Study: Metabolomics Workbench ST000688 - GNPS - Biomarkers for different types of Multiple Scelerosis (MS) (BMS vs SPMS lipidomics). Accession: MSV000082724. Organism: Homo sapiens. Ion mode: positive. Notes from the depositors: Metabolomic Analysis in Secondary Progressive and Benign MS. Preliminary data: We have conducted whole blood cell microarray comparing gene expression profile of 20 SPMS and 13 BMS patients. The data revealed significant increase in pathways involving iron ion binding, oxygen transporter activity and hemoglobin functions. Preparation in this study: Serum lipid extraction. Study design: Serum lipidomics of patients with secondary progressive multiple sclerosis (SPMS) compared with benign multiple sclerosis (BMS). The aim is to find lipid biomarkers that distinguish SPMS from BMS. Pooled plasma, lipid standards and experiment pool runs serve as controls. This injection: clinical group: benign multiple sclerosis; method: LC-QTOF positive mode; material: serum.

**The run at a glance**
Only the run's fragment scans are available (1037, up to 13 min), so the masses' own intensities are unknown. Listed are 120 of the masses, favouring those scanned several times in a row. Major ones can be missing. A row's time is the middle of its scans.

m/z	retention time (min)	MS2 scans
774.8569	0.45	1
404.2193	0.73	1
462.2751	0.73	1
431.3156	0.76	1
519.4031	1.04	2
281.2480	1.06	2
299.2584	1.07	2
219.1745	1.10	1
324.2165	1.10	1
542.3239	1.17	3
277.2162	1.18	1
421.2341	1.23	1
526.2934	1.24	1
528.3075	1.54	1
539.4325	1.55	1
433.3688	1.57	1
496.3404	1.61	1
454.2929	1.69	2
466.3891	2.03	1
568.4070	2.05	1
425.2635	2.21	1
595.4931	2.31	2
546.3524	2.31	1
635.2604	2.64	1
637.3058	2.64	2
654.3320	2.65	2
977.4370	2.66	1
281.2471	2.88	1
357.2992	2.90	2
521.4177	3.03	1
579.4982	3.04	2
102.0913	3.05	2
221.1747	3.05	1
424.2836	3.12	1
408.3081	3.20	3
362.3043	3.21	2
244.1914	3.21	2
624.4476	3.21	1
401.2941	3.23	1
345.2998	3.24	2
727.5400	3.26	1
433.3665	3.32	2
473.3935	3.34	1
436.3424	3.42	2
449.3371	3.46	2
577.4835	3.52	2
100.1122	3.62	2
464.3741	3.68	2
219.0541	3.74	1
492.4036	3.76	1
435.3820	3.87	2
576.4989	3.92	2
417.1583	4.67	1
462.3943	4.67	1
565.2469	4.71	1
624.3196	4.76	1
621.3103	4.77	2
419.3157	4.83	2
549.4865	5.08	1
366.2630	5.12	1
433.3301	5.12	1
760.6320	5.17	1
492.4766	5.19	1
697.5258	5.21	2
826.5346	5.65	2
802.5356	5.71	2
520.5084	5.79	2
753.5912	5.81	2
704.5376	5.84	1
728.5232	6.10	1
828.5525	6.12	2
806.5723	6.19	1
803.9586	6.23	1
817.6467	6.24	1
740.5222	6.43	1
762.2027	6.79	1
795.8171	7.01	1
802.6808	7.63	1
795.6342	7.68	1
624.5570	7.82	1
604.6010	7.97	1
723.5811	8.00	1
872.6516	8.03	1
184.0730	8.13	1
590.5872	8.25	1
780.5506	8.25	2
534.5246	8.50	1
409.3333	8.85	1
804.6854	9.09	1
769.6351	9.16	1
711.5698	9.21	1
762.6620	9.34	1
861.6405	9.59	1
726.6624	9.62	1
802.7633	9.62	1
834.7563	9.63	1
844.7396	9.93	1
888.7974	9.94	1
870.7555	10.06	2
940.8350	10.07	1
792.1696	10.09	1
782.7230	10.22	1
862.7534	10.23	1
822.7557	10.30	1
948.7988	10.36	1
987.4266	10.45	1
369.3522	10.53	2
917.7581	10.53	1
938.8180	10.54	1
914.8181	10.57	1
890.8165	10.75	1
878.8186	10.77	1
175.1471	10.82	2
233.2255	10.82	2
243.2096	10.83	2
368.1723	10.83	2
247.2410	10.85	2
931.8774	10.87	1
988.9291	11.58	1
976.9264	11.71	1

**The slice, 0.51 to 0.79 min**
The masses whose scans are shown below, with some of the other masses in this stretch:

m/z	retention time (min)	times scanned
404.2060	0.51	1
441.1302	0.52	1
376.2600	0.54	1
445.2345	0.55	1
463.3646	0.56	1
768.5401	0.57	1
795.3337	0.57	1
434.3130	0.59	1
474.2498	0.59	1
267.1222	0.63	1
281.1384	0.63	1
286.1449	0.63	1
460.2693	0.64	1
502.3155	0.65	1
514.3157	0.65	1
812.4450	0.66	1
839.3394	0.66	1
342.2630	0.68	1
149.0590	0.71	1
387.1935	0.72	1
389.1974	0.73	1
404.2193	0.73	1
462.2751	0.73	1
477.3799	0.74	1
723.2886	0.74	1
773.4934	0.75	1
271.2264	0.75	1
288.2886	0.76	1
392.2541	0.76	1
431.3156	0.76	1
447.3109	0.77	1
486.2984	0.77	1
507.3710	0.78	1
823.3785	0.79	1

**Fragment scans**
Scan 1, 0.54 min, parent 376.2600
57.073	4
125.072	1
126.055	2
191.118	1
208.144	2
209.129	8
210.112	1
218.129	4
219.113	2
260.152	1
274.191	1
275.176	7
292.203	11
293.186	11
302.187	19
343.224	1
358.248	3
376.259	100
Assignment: [M+H]+ of C21H33N3O3; best candidate, uncertain: CC(C)(C)C(=O)Nc1cc(NC(=O)C(C)(C)C)cc(NC(=O)C(C)(C)C)c1. Likely class: Benzene and substituted derivatives.
Assigned peaks:
  125.072 = C6H9N2O+
  126.055 = C6H8NO2+
  191.118 = C11H15N2O+
  208.144 = C11H18N3O+
  209.129 = C11H17N2O2+
  210.112 = C11H16NO3+
  218.129 = C12H16N3O+
  219.113 = C12H15N2O2+
  275.176 = C16H23N2O2+
  292.203 = C16H26N3O2+
  293.186 = C16H25N2O3+
  302.187 = C17H24N3O2+
  358.248 = C21H32N3O2+
  376.259 = precursor
Candidates for C21H33N3O3 [M+H]+, with the chance of each:
  CC(C)(C)C(=O)Nc1cc(NC(=O)C(C)(C)C)cc(NC(=O)C(C)(C)C)c1 0.70
  something else 0.30

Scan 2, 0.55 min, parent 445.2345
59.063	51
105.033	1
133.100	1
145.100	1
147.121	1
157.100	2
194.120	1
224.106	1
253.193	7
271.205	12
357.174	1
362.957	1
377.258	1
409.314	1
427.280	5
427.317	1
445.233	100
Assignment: The ion is C24H33N2O6+. This ion alone may not settle the call.

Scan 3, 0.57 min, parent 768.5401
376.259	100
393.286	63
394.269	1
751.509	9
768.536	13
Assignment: Elutes with scan 1, and the two masses fit one molecule, C21H33N3O3, as [M+H]+ there and [2M+NH4]+ here. [2M+NH4]+ of C21H33N3O3; best candidate, uncertain: CC(C)(C)C(=O)Nc1cc(NC(=O)C(C)(C)C)cc(NC(=O)C(C)(C)C)c1. This ion alone may not settle the call.
Assigned peaks:
  376.259 = C21H34N3O3+
  393.286 = C21H37N4O3+
  751.509 = C42H67N6O6+
  768.536 = precursor

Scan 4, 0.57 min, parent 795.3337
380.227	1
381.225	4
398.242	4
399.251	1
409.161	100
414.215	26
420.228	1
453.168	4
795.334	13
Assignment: Best ion formula, uncertain: C44H52NaO12+. This ion alone may not settle the call.
Assigned peaks:
  414.215 = C26H31NaO3+•
  795.334 = precursor

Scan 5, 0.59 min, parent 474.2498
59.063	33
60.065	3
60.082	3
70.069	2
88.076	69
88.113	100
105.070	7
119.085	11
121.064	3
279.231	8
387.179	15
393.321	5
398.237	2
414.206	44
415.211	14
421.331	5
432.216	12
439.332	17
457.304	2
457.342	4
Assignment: Ion C27H32N5O3+, likely [M+H]+ of C27H31N5O3; structure open.
Assigned peaks:
  88.076 = C4H10NO+
  88.113 = C5H14N+
  105.070 = C8H9+
  119.085 = C9H11+
  387.179 = C23H23N4O2+
  432.216 = C25H28N4O3+•

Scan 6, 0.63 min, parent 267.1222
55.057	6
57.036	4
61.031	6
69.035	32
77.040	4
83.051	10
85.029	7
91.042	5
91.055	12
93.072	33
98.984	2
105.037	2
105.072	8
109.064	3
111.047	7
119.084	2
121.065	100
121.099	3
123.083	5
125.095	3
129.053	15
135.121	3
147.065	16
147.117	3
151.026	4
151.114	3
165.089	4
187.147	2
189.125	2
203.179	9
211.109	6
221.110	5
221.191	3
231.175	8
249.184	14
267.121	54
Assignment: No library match. No confident formula. Precursor loses C6H10O4 to 121.065. By mass alone: 85.029 C4H5O2+.

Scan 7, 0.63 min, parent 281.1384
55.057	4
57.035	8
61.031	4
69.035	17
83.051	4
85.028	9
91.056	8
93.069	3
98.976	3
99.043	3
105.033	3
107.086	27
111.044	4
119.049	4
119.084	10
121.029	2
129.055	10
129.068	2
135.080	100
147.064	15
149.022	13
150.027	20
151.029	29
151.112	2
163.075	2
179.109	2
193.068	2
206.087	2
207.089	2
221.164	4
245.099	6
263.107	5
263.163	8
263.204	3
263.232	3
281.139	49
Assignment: The ion is C15H21O5+. A better scan would help confirm this.
Assigned peaks:
  85.028 = C4H5O2+
  107.086 = C8H11+
  111.044 = C6H7O2+
  119.049 = C8H7O+
  119.084 = C9H11+
  129.055 = C6H9O3+
  135.080 = C9H11O+
  147.064 = C6H11O4+
  281.139 = precursor

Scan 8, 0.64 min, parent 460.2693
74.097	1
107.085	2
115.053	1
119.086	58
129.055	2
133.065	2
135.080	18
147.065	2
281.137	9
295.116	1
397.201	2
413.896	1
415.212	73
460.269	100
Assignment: Best ion formula, uncertain: C26H38NO6+.
Assigned peaks:
  119.086 = C9H11+
  135.080 = C9H11O+
  281.137 = C15H21O5+
  415.212 = C24H31O6+
  460.269 = precursor

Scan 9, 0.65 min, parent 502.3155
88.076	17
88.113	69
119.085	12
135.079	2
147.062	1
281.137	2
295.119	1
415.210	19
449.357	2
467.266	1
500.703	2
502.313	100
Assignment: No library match. Formula candidates: C29H44NO6+, score 0.50. Assuming C29H44NO6+: fragment formulas: 415.210 C24H31O6+, 119.085 C9H11+.

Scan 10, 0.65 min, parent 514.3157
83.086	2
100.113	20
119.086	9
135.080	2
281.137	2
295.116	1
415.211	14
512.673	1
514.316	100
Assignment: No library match. Formula candidates: C30H44NO6+, score 0.46. By mass alone: 119.086 C9H11+, 100.113 C6H14N+, 83.086 C6H11+.

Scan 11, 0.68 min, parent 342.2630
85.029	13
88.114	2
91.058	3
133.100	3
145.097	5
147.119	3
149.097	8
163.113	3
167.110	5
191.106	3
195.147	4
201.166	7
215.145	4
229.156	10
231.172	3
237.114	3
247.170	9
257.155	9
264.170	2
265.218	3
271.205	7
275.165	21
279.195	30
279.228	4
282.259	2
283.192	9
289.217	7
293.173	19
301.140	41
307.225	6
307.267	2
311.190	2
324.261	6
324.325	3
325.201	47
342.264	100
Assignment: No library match. No confident formula. Precursor loses H2O + NH3 to 307.225. By mass alone: 85.029 C4H5O2+.

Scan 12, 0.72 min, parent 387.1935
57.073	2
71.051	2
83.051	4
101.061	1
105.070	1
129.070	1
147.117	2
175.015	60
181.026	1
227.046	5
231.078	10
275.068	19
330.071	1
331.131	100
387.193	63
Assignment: Best ion formula, uncertain: C21H27N2O5+.
Assigned peaks:
  227.046 = C12H7N2O3+
  231.078 = C12H11N2O3+
  275.068 = C13H11N2O5+
  331.131 = C17H19N2O5+
  387.193 = precursor

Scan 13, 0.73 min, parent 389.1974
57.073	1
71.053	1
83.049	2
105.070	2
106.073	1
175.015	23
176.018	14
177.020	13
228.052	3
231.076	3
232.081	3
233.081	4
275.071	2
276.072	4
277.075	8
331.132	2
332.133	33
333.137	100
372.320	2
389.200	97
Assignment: Best ion formula, uncertain: C21H27N2O5+. The selected precursor is its M+2 isotope peak.

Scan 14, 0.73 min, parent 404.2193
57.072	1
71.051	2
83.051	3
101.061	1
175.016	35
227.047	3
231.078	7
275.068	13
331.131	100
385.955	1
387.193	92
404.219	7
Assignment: Likely metal adduct ion.

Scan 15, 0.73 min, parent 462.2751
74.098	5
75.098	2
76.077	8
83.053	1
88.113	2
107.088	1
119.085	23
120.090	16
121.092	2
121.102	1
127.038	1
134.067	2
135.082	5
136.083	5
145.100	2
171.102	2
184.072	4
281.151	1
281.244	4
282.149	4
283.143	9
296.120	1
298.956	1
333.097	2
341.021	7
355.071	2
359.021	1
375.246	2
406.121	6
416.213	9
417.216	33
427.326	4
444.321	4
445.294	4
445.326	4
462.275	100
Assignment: Best ion formula, uncertain: C28H36N3O3+.
Assigned peaks:
  119.085 = C9H11+
  171.102 = C9H15O3+
  282.149 = C18H20NO2+
  283.143 = C17H19N2O2+
  417.216 = C26H29N2O3+
  462.275 = precursor

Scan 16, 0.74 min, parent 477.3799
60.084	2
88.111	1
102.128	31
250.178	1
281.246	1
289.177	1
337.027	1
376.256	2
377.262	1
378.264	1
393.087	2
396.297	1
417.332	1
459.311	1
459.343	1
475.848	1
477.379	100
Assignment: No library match. Formula candidates: C27H49N4O3+, score 0.10. By mass alone: 102.128 C6H16N+.

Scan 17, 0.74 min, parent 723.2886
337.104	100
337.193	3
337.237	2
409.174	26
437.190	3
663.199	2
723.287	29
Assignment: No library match. Formula candidates: C39H44N2NaO10+, score 0.15.

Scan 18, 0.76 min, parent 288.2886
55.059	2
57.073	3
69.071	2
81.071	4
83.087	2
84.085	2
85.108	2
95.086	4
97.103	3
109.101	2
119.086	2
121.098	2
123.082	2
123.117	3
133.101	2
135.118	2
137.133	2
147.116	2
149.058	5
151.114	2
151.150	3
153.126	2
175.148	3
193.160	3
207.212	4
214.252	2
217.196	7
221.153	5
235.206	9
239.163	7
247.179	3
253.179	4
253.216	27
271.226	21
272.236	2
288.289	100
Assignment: Best ion formula, uncertain: C17H38NO2+.

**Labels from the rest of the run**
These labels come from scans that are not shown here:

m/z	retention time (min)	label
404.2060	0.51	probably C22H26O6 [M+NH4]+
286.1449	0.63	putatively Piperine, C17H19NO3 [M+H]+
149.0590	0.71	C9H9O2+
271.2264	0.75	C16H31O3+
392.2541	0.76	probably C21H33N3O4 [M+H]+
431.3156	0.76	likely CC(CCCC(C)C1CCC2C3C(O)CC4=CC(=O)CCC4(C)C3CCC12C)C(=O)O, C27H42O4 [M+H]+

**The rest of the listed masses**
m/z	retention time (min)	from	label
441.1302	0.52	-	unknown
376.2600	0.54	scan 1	tentatively CC(C)(C)C(=O)Nc1cc(NC(=O)C(C)(C)C)cc(NC(=O)C(C)(C)C)c1, C21H33N3O3 [M+H]+, usually a lab contaminant
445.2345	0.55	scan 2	probably C24H33N2O6+
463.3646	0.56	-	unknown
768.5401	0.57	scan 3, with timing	probably [2M+NH4]+ of the molecule that gives 376.2600 (C21H33N3O3), usually a lab contaminant
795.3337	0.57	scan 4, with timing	probably [2M+Na]+ of the molecule that gives 404.2060 (C22H26O6)
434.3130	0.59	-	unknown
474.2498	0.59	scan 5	probably C27H31N5O3 [M+H]+
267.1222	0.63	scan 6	unknown
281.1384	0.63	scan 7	probably C15H21O5+
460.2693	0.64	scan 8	tentatively C26H38NO6+
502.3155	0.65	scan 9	unknown
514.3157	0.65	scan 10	unknown
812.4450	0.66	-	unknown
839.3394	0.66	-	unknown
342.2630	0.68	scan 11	unknown
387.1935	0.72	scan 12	tentatively C21H27N2O5+
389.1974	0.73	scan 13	perhaps an isotope peak of C21H27N2O5+
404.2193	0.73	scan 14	probably a metal adduct ion
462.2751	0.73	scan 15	tentatively C28H36N3O3+
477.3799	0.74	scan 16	unknown
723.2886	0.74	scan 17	unknown
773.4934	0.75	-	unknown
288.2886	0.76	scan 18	tentatively C17H38NO2+
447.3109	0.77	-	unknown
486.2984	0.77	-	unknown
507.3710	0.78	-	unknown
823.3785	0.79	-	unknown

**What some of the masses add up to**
- At 0.51 min, 2 masses probably come from one molecule, C22H26O6: 404.2060 [M+NH4]+ and 795.3337 [2M+Na]+.
- At 0.54 min, 2 masses probably come from one molecule, tentatively CC(C)(C)C(=O)Nc1cc(NC(=O)C(C)(C)C)cc(NC(=O)C(C)(C)C)c1 (C21H33N3O3), usually a lab contaminant: 376.2600 [M+H]+ and 768.5401 [2M+NH4]+.